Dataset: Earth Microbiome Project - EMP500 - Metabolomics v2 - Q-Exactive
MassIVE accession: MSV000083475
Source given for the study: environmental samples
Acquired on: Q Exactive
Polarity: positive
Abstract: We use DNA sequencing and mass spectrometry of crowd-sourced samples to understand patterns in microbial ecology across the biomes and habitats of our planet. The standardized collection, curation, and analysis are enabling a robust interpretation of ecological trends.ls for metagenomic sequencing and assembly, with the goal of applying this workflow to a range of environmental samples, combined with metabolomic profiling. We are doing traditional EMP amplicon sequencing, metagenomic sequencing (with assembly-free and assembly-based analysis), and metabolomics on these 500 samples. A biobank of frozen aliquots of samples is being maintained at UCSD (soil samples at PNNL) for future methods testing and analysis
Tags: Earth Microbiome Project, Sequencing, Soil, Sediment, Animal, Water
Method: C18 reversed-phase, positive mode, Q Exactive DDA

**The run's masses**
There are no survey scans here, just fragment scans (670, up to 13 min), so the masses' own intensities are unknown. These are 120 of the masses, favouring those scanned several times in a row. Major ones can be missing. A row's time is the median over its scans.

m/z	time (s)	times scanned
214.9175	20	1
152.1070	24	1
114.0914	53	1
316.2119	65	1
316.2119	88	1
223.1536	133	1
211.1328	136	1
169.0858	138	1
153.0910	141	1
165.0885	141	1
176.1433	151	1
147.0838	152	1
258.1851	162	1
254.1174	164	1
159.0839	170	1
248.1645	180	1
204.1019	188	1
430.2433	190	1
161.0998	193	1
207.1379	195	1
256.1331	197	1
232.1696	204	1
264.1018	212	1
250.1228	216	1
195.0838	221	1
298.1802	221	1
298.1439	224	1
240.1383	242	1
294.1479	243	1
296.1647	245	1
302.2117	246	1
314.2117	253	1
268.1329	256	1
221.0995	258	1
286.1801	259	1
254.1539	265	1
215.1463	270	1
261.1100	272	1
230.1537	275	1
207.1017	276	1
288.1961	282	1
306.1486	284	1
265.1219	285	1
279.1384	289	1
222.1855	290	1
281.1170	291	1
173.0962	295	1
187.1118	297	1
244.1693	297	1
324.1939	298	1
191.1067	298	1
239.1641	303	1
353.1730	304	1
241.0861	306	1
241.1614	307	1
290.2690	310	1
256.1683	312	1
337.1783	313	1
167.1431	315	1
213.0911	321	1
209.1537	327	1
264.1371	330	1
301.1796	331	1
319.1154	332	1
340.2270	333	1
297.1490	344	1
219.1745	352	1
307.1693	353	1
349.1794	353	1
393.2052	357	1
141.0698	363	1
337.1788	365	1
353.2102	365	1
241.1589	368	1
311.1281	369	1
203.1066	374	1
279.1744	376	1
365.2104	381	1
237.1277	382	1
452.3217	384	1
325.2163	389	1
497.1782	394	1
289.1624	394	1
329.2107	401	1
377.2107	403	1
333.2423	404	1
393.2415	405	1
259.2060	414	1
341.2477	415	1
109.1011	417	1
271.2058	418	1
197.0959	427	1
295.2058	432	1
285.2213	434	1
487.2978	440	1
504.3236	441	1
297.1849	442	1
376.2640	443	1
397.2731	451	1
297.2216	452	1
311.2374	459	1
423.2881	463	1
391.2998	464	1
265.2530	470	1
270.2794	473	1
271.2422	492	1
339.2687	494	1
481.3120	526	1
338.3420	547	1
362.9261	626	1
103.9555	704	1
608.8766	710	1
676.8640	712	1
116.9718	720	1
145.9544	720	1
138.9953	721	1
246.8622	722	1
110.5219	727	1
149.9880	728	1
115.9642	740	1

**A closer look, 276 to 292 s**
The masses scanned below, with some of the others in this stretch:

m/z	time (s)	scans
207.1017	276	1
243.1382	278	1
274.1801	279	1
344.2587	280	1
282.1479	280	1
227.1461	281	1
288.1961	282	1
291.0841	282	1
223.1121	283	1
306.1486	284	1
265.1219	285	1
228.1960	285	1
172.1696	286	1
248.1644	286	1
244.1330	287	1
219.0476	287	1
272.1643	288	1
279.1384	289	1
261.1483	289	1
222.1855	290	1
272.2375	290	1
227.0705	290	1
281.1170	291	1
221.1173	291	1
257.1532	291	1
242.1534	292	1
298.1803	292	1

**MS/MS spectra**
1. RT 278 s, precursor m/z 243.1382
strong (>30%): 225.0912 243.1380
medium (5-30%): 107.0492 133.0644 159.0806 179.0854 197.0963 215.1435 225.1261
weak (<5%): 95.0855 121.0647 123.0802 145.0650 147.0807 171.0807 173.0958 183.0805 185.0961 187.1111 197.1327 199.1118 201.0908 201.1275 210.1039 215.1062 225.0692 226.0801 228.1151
Ion formula C16H19O2+; adduct and structure open.

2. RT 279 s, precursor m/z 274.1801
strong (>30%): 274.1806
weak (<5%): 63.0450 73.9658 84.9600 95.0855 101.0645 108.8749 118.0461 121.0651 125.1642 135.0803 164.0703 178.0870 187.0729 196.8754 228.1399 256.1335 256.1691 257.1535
Likely formula C17H23NO2 ([M+H]+, ion C17H24NO2+).

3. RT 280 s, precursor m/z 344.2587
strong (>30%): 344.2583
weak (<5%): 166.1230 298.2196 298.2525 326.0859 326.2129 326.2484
Ion formula C22H34NO2+; adduct and structure open. (p = 0.99).
Assigned peaks:
166.1230 C10H16NO+
298.2525 C21H32N+
326.2484 C22H32NO+
344.2583 C22H34NO2+ precursor
Structure candidates for C22H33NO2 [M+H]+, most likely first:
CCN1CC2(C)CCCC34C1C(CC23)C12CCC=C(C)C1OC(O)C24: 0.28
none of these: 0.72

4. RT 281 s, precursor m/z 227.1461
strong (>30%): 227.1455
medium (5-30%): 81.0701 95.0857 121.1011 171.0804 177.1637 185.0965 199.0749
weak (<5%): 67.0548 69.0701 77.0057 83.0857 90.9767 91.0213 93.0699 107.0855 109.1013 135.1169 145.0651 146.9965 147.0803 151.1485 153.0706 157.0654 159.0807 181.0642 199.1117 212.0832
Likely formula C13H22OS ([M+H]+, ion C13H23OS+). This scan alone may not settle the call. (p = 0.81).
Assigned peaks:
67.0548 C5H7+
69.0701 C5H9+
77.0057 C2H5OS+
81.0701 C6H9+
83.0857 C6H11+
91.0213 C3H7OS+
93.0699 C7H9+
95.0857 C7H11+
107.0855 C8H11+
109.1013 C8H13+
121.1011 C9H13+
135.1169 C10H15+
151.1485 C11H19+
177.1637 C13H21+
227.1455 C13H23OS+ precursor

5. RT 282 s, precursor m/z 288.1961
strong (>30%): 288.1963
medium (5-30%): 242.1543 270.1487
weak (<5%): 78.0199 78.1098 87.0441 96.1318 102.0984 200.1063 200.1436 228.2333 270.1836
Ion formula C18H26NO2+; adduct and structure open. This scan alone may not settle the call.

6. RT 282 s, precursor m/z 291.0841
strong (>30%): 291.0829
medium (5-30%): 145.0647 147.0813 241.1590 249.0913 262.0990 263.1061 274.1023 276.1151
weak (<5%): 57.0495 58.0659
Ion formula probably C13H16NaO6+. Another ion of the same compound would help confirm this.

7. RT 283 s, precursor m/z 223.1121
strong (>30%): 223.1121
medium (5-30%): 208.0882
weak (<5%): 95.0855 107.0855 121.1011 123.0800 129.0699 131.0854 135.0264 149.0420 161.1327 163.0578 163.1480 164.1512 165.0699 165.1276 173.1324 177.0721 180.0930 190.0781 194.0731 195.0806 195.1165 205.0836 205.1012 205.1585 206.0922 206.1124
Ion formula probably C16H15O+. (p = 0.84).
Assigned peaks:
107.0855 C8H11+
123.0800 C8H11O+
129.0699 C10H9+
131.0854 C10H11+
165.0699 C13H9+
180.0930 C14H12+•
190.0781 C15H10+•
194.0731 C14H10O+•
195.0806 C14H11O+
195.1165 C15H15+
205.1012 C16H13+
208.0882 C15H12O+•
223.1121 C16H15O+ precursor
Structure candidates for C16H14O [M+H]+, most likely first:
4,7-dimethyl-7H-benzo[a]azulen-10-one, Cc1cccc2c1C1=C(C=CC(C)C=C1)C2=O: 0.15
none of these: 0.85

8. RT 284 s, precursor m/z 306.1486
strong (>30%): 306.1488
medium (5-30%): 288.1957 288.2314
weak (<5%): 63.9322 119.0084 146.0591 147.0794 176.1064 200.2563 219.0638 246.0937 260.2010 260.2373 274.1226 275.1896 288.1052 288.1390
Ion formula probably C20H20NO2+. Another ion of the same compound would help confirm this.

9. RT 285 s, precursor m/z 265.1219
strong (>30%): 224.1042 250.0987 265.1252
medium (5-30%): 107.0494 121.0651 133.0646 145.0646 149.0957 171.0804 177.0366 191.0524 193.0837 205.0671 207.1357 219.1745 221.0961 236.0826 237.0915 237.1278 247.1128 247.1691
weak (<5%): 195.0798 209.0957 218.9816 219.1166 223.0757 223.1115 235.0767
Ion formula probably C18H17O2+. (p = 0.83).
Assigned peaks:
107.0494 C7H7O+
121.0651 C8H9O+
133.0646 C9H9O+
145.0646 C10H9O+
149.0957 C10H13O+
171.0804 C12H11O+
195.0798 C14H11O+
209.0957 C15H13O+
219.1166 C17H15+
221.0961 C16H13O+
223.0757 C15H11O2+
223.1115 C16H15O+
236.0826 C16H12O2+•
237.0915 C16H13O2+
237.1278 C17H17O+
250.0987 C17H14O2+•
265.1252 C18H17O2+ precursor

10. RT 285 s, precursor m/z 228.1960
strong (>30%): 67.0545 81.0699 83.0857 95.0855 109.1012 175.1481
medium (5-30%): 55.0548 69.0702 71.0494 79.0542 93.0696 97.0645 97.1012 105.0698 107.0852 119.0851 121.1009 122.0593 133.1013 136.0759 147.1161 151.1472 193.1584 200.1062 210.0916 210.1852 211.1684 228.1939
Ion formula C13H26NO2+; adduct and structure open. (p = 1.00). Class: Fatty Acyls.
Assigned peaks:
55.0548 C4H7+
67.0545 C5H7+
69.0702 C5H9+
71.0494 C4H7O+
79.0542 C6H7+
81.0699 C6H9+
83.0857 C6H11+
93.0696 C7H9+
95.0855 C7H11+
97.0645 C6H9O+
97.1012 C7H13+
105.0698 C8H9+
107.0852 C8H11+
109.1012 C8H13+
119.0851 C9H11+
121.1009 C9H13+
133.1013 C10H13+
147.1161 C11H15+
151.1472 C11H19+
175.1481 C13H19+
193.1584 C13H21O+
210.1852 C13H24NO+
211.1684 C13H23O2+
228.1939 C13H26NO2+ precursor

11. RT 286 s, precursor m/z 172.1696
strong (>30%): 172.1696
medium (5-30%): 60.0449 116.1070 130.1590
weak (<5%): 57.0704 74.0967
Likely N,N-Dibutylacetamide, CCCCN(CCCC)C(C)=O (C10H21NO, [M+H]+). (p = 0.71).
Assigned peaks:
57.0704 C4H9+
60.0449 C2H6NO+
74.0967 C4H12N+
116.1070 C6H14NO+
130.1590 C8H20N+
172.1696 C10H22NO+ precursor
Structure candidates for C10H21NO [M+H]+, most likely first:
N,N-Dibutylacetamide, CCCCN(CCCC)C(C)=O: 0.71
none of these: 0.29

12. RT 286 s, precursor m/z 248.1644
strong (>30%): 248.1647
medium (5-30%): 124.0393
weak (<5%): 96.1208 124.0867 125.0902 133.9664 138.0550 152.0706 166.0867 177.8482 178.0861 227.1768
Likely formula C15H21NO2 ([M+H]+, ion C15H22NO2+). (p = 0.95).
Assigned peaks:
124.0393 C6H6NO2+
138.0550 C7H8NO2+
152.0706 C8H10NO2+
166.0867 C9H12NO2+
178.0861 C10H12NO2+
248.1647 C15H22NO2+ precursor
Structure candidates for C15H21NO2 [M+H]+, most likely first:
C=CC1CC(C)CC(C)C1c1c(O)cc[nH]c1=O: 0.16
CC1CCC2C(C1)c1c(cc[nH]c1=O)OC2(C)C: 0.07
CC1CC(C)C2c3c(cc[nH]c3=O)OC(C)C2C1: 0.07
C=CC1CC(C)CC(C)C1c1cn(O)ccc1=O (in silico): 0.06
none of these: 0.64

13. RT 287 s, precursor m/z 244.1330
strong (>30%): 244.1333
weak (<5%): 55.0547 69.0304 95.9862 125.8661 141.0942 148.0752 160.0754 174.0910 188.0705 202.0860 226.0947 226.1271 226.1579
Ion formula C15H18NO2+; adduct and structure open. (p = 0.99).
Assigned peaks:
55.0547 C4H7+
148.0752 C9H10NO+
160.0754 C10H10NO+
174.0910 C11H12NO+
188.0705 C11H10NO2+
202.0860 C12H12NO2+
244.1333 C15H18NO2+ precursor

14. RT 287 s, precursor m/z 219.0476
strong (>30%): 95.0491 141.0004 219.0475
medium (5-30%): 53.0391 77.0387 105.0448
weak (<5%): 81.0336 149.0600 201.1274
Likely Diphenylsulfone, O=S(=O)(c1ccccc1)c1ccccc1 (C12H10O2S, [M+H]+). (p = 0.89). Class: Benzene and substituted derivatives.
Assigned peaks:
53.0391 C4H5+
77.0387 C6H5+ phenyl
95.0491 C6H7O+
141.0004 C6H5O2S+
219.0475 C12H11O2S+ precursor
Structure candidates for C12H10O2S [M+H]+, most likely first:
Diphenylsulfone, O=S(=O)(c1ccccc1)c1ccccc1: 0.89
none of these: 0.11

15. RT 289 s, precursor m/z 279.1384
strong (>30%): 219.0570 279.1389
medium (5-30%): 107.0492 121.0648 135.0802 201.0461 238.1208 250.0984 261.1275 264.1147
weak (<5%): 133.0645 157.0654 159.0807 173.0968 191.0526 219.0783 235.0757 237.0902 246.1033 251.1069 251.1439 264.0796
By mass alone: 135.0802 C9H11O+, 121.0648 C8H9O+, 107.0492 C7H7O+.

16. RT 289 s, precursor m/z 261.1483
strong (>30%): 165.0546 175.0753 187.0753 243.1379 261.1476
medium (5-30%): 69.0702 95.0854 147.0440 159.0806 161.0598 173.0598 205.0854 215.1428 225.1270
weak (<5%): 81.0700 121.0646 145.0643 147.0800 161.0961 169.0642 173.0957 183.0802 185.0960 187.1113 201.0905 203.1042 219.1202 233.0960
Ion formula C16H21O3+; adduct and structure open. (p = 0.99).
Assigned peaks:
69.0702 C5H9+
95.0854 C7H11+
147.0440 C9H7O2+
147.0800 C10H11O+
159.0806 C11H11O+
161.0598 C10H9O2+
161.0961 C11H13O+
165.0546 C9H9O3+
173.0598 C11H9O2+
173.0957 C12H13O+
175.0753 C11H11O2+
183.0802 C13H11O+
187.0753 C12H11O2+
205.0854 C12H13O3+
215.1428 C15H19O+
225.1270 C16H17O+
243.1379 C16H19O2+
261.1476 C16H21O3+ precursor

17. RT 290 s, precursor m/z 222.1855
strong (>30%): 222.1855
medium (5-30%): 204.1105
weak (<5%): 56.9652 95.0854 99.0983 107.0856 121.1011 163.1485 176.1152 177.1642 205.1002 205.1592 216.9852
Ion formula C14H24NO+; adduct and structure open.

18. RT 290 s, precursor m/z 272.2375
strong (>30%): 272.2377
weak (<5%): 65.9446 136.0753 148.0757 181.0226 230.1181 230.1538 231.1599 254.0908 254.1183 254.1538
Ion formula probably C19H30N+. Another ion of the same compound would help confirm this.

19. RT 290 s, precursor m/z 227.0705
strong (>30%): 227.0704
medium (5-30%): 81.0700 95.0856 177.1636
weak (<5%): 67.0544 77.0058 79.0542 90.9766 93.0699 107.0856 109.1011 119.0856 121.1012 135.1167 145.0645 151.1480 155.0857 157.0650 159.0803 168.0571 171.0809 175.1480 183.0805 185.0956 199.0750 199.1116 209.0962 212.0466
Likely formula C14H10O3 ([M+H]+, ion C14H11O3+).

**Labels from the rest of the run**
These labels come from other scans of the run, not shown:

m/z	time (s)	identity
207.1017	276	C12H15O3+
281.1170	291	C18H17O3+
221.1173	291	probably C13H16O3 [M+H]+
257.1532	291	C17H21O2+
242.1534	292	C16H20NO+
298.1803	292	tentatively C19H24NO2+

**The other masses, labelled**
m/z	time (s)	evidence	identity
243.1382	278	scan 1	probably C16H19O2+
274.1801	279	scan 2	probably C17H23NO2 [M+H]+
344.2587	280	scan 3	C22H34NO2+
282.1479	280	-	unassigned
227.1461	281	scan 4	probably C13H22OS [M+H]+
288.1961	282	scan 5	probably C18H26NO2+
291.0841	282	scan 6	tentatively C13H16NaO6+
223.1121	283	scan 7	tentatively C16H15O+
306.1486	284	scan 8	tentatively C20H20NO2+
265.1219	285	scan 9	tentatively C18H17O2+
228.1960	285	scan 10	C13H26NO2+
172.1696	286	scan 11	likely N,N-Dibutylacetamide, C10H21NO [M+H]+, usually a lab contaminant
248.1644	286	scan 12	probably C15H21NO2 [M+H]+
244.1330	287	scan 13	C15H18NO2+
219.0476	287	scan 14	likely Diphenylsulfone, C12H10O2S [M+H]+, usually a lab contaminant
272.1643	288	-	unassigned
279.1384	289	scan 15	unassigned
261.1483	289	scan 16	C16H21O3+
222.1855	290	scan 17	probably C14H24NO+
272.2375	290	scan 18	tentatively C19H30N+
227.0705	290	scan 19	probably C14H10O3 [M+H]+